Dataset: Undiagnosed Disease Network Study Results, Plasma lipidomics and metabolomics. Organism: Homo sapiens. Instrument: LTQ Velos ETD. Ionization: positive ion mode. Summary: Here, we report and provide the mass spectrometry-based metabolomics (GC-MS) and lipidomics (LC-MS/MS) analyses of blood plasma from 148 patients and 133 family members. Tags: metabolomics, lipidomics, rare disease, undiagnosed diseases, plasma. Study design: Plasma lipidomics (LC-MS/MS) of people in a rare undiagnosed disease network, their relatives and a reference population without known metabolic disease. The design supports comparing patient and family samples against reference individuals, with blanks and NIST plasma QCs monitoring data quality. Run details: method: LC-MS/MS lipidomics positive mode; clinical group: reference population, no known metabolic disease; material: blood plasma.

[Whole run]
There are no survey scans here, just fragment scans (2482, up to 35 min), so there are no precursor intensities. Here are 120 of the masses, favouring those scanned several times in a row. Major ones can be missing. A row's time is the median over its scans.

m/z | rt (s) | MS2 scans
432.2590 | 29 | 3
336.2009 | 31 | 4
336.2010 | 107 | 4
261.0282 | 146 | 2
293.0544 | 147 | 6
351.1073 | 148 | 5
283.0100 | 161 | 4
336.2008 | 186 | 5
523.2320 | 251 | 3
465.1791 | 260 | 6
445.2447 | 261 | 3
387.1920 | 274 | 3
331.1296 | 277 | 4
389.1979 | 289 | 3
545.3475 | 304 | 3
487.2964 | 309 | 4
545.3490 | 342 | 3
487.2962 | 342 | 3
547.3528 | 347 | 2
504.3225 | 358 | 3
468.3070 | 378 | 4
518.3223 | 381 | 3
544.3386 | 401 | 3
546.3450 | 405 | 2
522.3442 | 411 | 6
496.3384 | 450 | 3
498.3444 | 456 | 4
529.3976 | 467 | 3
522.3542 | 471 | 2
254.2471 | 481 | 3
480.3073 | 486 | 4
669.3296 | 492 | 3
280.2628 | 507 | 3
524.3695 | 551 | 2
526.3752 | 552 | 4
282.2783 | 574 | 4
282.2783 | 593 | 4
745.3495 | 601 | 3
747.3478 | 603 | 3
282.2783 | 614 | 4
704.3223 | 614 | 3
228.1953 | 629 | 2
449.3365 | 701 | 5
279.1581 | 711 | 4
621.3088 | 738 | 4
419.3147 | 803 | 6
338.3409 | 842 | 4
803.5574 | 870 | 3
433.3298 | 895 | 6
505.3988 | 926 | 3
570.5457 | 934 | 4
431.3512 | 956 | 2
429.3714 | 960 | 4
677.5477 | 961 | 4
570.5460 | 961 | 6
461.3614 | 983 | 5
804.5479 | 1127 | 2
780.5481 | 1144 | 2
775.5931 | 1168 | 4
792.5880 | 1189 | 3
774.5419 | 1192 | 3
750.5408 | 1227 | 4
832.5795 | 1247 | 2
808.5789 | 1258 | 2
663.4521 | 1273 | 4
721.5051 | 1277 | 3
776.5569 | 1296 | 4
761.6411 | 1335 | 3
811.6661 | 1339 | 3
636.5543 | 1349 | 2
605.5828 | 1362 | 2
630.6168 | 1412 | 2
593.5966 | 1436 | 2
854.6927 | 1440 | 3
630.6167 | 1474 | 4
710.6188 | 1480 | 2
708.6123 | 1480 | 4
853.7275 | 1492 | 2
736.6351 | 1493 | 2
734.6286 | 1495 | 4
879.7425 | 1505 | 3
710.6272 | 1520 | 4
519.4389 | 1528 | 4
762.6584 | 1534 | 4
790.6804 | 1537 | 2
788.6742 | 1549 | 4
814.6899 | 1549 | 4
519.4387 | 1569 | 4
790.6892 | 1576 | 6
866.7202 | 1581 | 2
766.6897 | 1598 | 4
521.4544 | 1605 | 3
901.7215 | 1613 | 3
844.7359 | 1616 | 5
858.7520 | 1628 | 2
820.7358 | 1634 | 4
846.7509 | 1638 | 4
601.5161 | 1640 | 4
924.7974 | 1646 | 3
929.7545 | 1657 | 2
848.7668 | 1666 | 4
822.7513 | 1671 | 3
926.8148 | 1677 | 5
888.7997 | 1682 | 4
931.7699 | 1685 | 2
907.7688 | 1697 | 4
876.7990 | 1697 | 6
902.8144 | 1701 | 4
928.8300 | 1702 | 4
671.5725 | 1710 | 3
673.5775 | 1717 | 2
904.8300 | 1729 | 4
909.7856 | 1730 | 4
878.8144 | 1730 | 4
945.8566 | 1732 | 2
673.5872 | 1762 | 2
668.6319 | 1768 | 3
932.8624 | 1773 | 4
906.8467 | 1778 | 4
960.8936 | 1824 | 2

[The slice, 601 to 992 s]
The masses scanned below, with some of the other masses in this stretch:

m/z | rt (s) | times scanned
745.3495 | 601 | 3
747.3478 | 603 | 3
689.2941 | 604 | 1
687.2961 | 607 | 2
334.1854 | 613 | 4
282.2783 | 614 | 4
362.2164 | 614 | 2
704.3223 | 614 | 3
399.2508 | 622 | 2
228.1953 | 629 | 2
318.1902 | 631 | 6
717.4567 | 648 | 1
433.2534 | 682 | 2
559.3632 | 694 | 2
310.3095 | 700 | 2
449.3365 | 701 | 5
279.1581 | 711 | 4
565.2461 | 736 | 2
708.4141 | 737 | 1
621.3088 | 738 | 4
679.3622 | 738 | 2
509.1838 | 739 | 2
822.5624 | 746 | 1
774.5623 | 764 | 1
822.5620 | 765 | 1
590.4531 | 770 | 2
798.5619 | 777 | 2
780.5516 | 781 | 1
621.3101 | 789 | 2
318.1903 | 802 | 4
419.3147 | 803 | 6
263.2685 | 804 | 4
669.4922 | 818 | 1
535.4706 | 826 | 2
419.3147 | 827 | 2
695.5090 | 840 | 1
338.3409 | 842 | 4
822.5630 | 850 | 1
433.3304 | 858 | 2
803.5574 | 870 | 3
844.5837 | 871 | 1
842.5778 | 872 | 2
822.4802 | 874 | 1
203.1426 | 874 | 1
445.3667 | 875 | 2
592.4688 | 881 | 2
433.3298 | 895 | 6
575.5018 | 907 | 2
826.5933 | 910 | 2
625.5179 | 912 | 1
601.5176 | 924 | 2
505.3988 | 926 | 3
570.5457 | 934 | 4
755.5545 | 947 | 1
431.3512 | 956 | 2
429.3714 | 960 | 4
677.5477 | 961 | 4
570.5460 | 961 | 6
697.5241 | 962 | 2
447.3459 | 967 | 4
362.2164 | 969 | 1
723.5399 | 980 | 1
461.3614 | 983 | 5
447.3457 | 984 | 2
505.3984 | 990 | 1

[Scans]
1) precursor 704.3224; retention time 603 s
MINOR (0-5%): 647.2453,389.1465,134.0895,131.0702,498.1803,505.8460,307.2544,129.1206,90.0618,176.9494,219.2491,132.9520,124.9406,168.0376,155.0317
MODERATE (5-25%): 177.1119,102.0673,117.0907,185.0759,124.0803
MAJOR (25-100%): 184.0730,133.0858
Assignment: Low-mass fragments fit 133.0858 C6H13O3+, 117.0907 C6H13O2+. Commonly read as 133.0858 (polyethylene glycol unit), though other structures fit.

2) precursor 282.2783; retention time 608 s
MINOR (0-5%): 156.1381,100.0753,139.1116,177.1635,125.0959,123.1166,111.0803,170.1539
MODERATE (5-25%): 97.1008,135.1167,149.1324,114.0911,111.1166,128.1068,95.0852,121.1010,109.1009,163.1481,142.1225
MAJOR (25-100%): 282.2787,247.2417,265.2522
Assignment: Tentatively the lipid FA 18:1 amide (C18H35NO, [M+H]+).
Peak formulas, by exact mass: 95.0852 C7H11+ (loss of C11H25NO) | 97.1008 C7H13+ (loss of C11H23NO) | 100.0753 C5H10NO+ (loss of C13H26) | 109.1009 C8H13+ (loss of C10H23NO) | 111.0803 C7H11O+ (loss of C11H25N) | 111.1166 C8H15+ (loss of C10H21NO) | 114.0911 C6H12NO+ (loss of C12H24) | 121.1010 C9H13+ | 123.1166 C9H15+ (loss of C9H21NO) | 125.0959 C8H13O+ (loss of C10H23N) | 128.1068 C7H14NO+ (loss of C11H22) | 135.1167 C10H15+ | 139.1116 C9H15O+ (loss of C9H21N) | 142.1225 C8H16NO+ (loss of C10H20) | 149.1324 C11H17+ | 156.1381 C9H18NO+ (loss of C9H18) | 170.1539 C10H20NO+ (loss of C8H16) | 247.2417 C18H31+ (loss of H2O + NH3) | 265.2522 C18H33O+ (loss of NH3) | 282.2787 precursor

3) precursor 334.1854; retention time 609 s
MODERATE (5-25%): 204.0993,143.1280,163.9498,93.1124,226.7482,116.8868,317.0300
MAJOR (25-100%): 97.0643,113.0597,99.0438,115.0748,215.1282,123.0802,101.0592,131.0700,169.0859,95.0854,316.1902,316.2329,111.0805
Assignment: Likely formula C15H24O7 ([M+NH4]+, ion C15H28NO7+). This scan alone may not settle the call.
Peak formulas, by exact mass: 95.0854 C7H11+ | 97.0643 C6H9O+ | 99.0438 C5H7O2+ | 101.0592 C5H9O2+ | 111.0805 C7H11O+ | 113.0597 C6H9O2+ | 115.0748 C6H11O2+ | 123.0802 C8H11O+ | 131.0700 C6H11O3+ | 169.0859 C9H13O3+ (loss of C6H15NO4) | 215.1282 C11H19O4+ (loss of C4H9NO3)

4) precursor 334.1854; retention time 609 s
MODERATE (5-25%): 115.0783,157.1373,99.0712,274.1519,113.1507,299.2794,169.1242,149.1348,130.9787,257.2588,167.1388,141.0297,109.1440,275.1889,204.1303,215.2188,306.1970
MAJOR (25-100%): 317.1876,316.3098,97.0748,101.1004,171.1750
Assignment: The ion is C15H28NO7+. This scan alone may not settle the call.

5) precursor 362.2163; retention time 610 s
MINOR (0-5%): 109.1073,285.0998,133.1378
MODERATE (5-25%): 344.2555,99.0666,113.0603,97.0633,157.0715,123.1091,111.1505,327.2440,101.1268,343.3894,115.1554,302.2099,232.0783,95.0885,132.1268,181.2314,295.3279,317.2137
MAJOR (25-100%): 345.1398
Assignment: The ion is C17H32NO7+. This scan alone may not settle the call.

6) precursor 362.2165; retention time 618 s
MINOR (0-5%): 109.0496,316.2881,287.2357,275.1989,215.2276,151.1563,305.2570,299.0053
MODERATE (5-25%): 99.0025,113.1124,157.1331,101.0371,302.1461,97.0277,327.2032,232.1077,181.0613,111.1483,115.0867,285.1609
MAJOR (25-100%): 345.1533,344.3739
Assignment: The ion is C17H32NO7+. This scan alone may not settle the call.

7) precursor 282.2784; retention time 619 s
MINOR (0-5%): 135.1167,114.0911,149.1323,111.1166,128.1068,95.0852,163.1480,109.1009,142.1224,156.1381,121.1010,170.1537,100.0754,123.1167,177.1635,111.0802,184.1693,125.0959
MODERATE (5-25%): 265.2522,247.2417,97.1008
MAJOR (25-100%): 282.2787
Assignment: Tentatively the lipid FA 18:1 amide (C18H35NO, [M+H]+).
Peak formulas, by exact mass: 95.0852 C7H11+ (loss of C11H25NO) | 97.1008 C7H13+ (loss of C11H23NO) | 100.0754 C5H10NO+ (loss of C13H26) | 109.1009 C8H13+ (loss of C10H23NO) | 111.0802 C7H11O+ (loss of C11H25N) | 111.1166 C8H15+ (loss of C10H21NO) | 114.0911 C6H12NO+ (loss of C12H24) | 121.1010 C9H13+ | 123.1167 C9H15+ (loss of C9H21NO) | 125.0959 C8H13O+ (loss of C10H23N) | 128.1068 C7H14NO+ (loss of C11H22) | 135.1167 C10H15+ | 142.1224 C8H16NO+ (loss of C10H20) | 149.1323 C11H17+ | 156.1381 C9H18NO+ (loss of C9H18) | 170.1537 C10H20NO+ (loss of C8H16) | 184.1693 C11H22NO+ (loss of C7H14) | 247.2417 C18H31+ (loss of H2O + NH3) | 265.2522 C18H33O+ (loss of NH3) | 282.2787 precursor

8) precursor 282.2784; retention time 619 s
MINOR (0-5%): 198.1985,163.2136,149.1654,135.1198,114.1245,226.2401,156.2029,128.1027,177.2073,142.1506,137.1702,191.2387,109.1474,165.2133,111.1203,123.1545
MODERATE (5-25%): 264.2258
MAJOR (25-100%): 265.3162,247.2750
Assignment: Best ion formula, uncertain: C18H36NO+. Some main peaks are unassigned, so the spectrum may be mixed.

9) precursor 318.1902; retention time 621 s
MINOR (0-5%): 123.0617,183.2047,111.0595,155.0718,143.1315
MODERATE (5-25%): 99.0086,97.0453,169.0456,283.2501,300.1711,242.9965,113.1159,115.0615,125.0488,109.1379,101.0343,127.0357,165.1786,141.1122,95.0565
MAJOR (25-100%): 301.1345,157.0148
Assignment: The ion is C15H28NO6+. This scan alone may not settle the call. Some main peaks are unassigned, so the spectrum may be mixed.

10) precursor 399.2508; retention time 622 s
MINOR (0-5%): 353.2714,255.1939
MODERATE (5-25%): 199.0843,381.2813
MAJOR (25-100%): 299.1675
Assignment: The ion is C18H40O7P+. This scan alone may not settle the call. Some main peaks are unassigned, so the spectrum may be mixed.

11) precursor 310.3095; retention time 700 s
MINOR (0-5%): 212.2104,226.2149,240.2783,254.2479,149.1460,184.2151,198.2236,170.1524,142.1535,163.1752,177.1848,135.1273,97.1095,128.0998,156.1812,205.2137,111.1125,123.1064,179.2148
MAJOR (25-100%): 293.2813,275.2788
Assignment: Best ion formula, uncertain: C20H40NO+.

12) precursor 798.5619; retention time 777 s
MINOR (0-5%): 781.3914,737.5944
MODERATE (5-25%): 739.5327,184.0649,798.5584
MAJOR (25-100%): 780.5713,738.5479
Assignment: Best ion formula, uncertain: C44H81NO9P+. This scan alone may not settle the call. Some main peaks are unassigned, so the spectrum may be mixed.

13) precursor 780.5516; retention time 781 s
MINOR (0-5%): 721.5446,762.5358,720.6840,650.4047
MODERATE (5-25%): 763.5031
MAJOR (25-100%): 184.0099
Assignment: Best ion formula, uncertain: C44H79NO8P+.

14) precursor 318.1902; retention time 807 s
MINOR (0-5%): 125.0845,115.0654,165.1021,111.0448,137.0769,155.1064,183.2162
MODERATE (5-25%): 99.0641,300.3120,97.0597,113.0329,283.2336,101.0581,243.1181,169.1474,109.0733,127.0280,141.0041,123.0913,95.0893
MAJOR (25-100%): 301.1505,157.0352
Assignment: The ion is C15H28NO6+. This scan alone may not settle the call.

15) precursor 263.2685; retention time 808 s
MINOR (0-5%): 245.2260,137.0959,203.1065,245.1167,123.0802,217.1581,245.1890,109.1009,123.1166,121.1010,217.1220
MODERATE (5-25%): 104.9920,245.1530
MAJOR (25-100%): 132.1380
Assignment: Best ion formula, uncertain: C14H35N2O2+.
Peak formulas, by exact mass: 132.1380 C7H18NO+ (loss of C7H17NO)

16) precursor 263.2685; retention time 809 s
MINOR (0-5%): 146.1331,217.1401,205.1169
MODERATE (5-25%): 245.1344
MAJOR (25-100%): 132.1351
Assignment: Best ion formula, uncertain: C14H35N2O2+. This scan alone may not settle the call. Some main peaks are unassigned, so the spectrum may be mixed.

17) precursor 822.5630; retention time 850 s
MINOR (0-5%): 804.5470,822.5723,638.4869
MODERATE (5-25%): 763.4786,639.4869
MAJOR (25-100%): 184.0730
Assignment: Tentatively the lipid PC 38:6;O (C46H80NO9P, [M+H]+).
Peak formulas, by exact mass: 184.0730 C5H15NO4P+ | 639.4869 C41H68O3P+ (loss of C5H13NO6) | 822.5723 precursor

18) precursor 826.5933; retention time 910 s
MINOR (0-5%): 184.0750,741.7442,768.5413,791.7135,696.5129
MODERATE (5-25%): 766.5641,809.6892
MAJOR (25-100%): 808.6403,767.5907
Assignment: Best ion formula, uncertain: C46H85NO9P+. Some main peaks are unassigned, so the spectrum may be mixed.

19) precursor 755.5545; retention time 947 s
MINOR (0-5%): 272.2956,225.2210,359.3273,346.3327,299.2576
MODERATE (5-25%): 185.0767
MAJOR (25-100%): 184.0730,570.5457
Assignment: Candidate ion formulas, none certain: C45H75N2O7+, score 0.18.

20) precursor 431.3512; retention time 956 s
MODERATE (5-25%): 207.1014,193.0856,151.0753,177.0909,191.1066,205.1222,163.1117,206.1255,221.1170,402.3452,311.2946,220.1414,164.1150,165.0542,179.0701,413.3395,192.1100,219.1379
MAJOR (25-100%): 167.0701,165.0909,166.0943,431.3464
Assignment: The ion is C28H47O3+. This scan alone may not settle the call.
Peak formulas, by exact mass: 151.0753 C9H11O2+ | 163.1117 C11H15O+ | 165.0542 C9H9O3+ | 165.0909 C10H13O2+ | 167.0701 C9H11O3+ | 177.0909 C11H13O2+ | 179.0701 C10H11O3+ | 191.1066 C12H15O2+ | 193.0856 C11H13O3+ | 205.1222 C13H17O2+ | 207.1014 C12H15O3+ | 219.1379 C14H19O2+ | 221.1170 C13H17O3+ | 311.2946 C20H39O2+ (loss of C8H8O) | 413.3395 C28H45O2+ (loss of H2O) | 431.3464 precursor
Ranked candidates for C28H46O3 [M+H]+: CC(=CCC1=C(O)C(C)=C(C)C(=O)C1=O)CCCC(C)CCCC(C)CCCC(C)C (21%) | CC1=C(C)C2=C(CCC(C)(CCCC(C)CCCC(C)CCCC(C)C)O2)C(=O)C1=O (15%) | none of these (64%)

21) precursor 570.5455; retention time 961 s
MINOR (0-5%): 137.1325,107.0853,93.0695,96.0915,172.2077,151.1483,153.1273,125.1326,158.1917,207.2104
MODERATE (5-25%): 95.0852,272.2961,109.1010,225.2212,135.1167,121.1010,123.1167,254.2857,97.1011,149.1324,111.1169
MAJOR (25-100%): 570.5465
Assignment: Low-mass fragments fit 153.1273 C10H17O+, 151.1483 C11H19+, 149.1324 C11H17+, 137.1325 C10H17+, 135.1167 C10H15+, 125.1326 C9H17+, 123.1167 C9H15+, 121.1010 C9H13+, 111.1169 C8H15+, 109.1010 C8H13+, 107.0853 C8H11+, 97.1011 C7H13+, 95.0852 C7H11+, 93.0695 C7H9+.

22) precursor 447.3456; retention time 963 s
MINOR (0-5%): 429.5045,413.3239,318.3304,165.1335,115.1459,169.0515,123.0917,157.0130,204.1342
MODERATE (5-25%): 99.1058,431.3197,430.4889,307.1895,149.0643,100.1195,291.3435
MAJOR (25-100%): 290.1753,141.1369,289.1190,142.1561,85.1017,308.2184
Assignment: Best ion formula, uncertain: C28H47O4+. Some main peaks are unassigned, so the spectrum may be mixed.

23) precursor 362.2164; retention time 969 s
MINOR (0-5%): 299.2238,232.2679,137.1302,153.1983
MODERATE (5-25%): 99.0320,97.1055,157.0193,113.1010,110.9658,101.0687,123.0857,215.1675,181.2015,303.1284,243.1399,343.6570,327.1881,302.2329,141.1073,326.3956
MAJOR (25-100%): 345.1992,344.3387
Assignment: The ion is C17H32NO7+. This scan alone may not settle the call.

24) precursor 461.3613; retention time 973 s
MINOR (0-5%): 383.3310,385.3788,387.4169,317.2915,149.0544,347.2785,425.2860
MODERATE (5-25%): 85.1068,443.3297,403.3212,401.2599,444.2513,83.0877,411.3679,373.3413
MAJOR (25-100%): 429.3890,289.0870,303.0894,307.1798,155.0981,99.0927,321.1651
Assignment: Best ion formula, uncertain: C29H49O4+. This scan alone may not settle the call. Some main peaks are unassigned, so the spectrum may be mixed.

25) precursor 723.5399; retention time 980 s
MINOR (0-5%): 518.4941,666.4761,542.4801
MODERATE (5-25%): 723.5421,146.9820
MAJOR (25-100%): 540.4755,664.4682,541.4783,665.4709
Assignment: Tentatively the lipid SM 34:2;O2 (C39H77N2O6P, [M+Na]+).
Peak formulas, by exact mass: 146.9820 C2H5NaO4P+ | 664.4682 C36H68NNaO6P+ (loss of C3H9N) | 723.5421 precursor

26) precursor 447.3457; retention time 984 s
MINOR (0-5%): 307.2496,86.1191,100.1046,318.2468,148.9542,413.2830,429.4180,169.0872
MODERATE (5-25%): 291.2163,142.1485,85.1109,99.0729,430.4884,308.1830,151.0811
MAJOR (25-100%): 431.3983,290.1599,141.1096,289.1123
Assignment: Best ion formula, uncertain: C28H47O4+. This scan alone may not settle the call. Some main peaks are unassigned, so the spectrum may be mixed.

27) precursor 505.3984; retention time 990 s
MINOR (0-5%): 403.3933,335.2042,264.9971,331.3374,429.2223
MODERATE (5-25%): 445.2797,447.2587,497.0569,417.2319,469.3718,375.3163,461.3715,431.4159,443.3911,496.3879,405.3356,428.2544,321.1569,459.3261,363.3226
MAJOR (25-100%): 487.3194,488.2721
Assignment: Best ion formula, uncertain: C30H53N2O4+. This scan alone may not settle the call.

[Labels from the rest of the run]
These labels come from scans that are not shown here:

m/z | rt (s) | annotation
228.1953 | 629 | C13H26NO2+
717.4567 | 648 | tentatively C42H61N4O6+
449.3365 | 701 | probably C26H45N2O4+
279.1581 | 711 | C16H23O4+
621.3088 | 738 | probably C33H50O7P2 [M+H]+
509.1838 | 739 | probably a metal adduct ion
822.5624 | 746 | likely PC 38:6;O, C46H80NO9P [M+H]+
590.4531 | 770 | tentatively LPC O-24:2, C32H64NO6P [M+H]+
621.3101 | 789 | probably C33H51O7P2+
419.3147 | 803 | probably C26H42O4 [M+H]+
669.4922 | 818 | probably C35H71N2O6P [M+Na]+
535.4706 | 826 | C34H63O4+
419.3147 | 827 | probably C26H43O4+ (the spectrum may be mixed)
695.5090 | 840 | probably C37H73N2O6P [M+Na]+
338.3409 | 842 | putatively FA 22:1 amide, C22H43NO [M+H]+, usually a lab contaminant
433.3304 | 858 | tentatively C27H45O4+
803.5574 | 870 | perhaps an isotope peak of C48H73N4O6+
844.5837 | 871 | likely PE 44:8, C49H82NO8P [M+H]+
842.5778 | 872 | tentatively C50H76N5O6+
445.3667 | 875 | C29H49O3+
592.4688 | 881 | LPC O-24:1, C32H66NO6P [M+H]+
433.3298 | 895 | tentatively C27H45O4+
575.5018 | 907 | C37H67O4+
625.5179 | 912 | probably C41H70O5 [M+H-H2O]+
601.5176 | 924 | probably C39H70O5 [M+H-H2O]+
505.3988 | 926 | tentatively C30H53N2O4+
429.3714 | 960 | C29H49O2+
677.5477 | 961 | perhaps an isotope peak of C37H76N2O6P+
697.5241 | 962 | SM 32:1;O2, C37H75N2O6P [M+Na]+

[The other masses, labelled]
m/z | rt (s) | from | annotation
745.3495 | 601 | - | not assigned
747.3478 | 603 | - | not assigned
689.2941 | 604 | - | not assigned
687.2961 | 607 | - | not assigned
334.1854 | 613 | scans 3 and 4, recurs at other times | probably C15H24O7 [M+NH4]+ (perhaps background, or a peak's tail)
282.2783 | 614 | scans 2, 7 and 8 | tentatively FA 18:1 amide, C18H35NO [M+H]+, usually a lab contaminant
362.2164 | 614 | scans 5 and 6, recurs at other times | probably C17H32NO7+ (perhaps background, or a peak's tail)
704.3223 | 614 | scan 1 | not assigned
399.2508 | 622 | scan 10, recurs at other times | probably C18H40O7P+ (the spectrum may be mixed) (perhaps background, or a peak's tail)
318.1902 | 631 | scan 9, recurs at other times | probably C15H28NO6+ (the spectrum may be mixed) (perhaps background, or a peak's tail)
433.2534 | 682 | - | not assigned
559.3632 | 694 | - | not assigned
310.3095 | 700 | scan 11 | tentatively C20H40NO+
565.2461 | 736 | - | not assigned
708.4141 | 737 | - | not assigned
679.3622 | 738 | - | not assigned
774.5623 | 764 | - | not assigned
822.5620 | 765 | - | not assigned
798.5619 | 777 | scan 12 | tentatively C44H81NO9P+ (the spectrum may be mixed)
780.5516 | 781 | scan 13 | tentatively C44H79NO8P+
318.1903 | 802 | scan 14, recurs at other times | probably C15H28NO6+ (perhaps background, or a peak's tail)
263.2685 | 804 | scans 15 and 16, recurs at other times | tentatively C14H35N2O2+ (perhaps background, or a peak's tail)
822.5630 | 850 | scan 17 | tentatively PC 38:6;O, C46H80NO9P [M+H]+
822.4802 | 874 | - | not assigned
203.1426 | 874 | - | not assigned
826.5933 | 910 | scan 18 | tentatively C46H85NO9P+ (the spectrum may be mixed)
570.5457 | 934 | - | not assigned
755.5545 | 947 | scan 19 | not assigned
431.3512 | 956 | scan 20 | probably C28H47O3+
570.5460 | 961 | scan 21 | not assigned
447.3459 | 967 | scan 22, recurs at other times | tentatively C28H47O4+ (the spectrum may be mixed) (perhaps background, or a peak's tail)
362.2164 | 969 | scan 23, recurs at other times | probably C17H32NO7+ (perhaps background, or a peak's tail)
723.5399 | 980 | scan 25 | tentatively SM 34:2;O2, C39H77N2O6P [M+Na]+
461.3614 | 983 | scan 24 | tentatively C29H49O4+ (the spectrum may be mixed)
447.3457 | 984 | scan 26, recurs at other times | tentatively C28H47O4+ (the spectrum may be mixed) (perhaps background, or a peak's tail)
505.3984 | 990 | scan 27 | tentatively C30H53N2O4+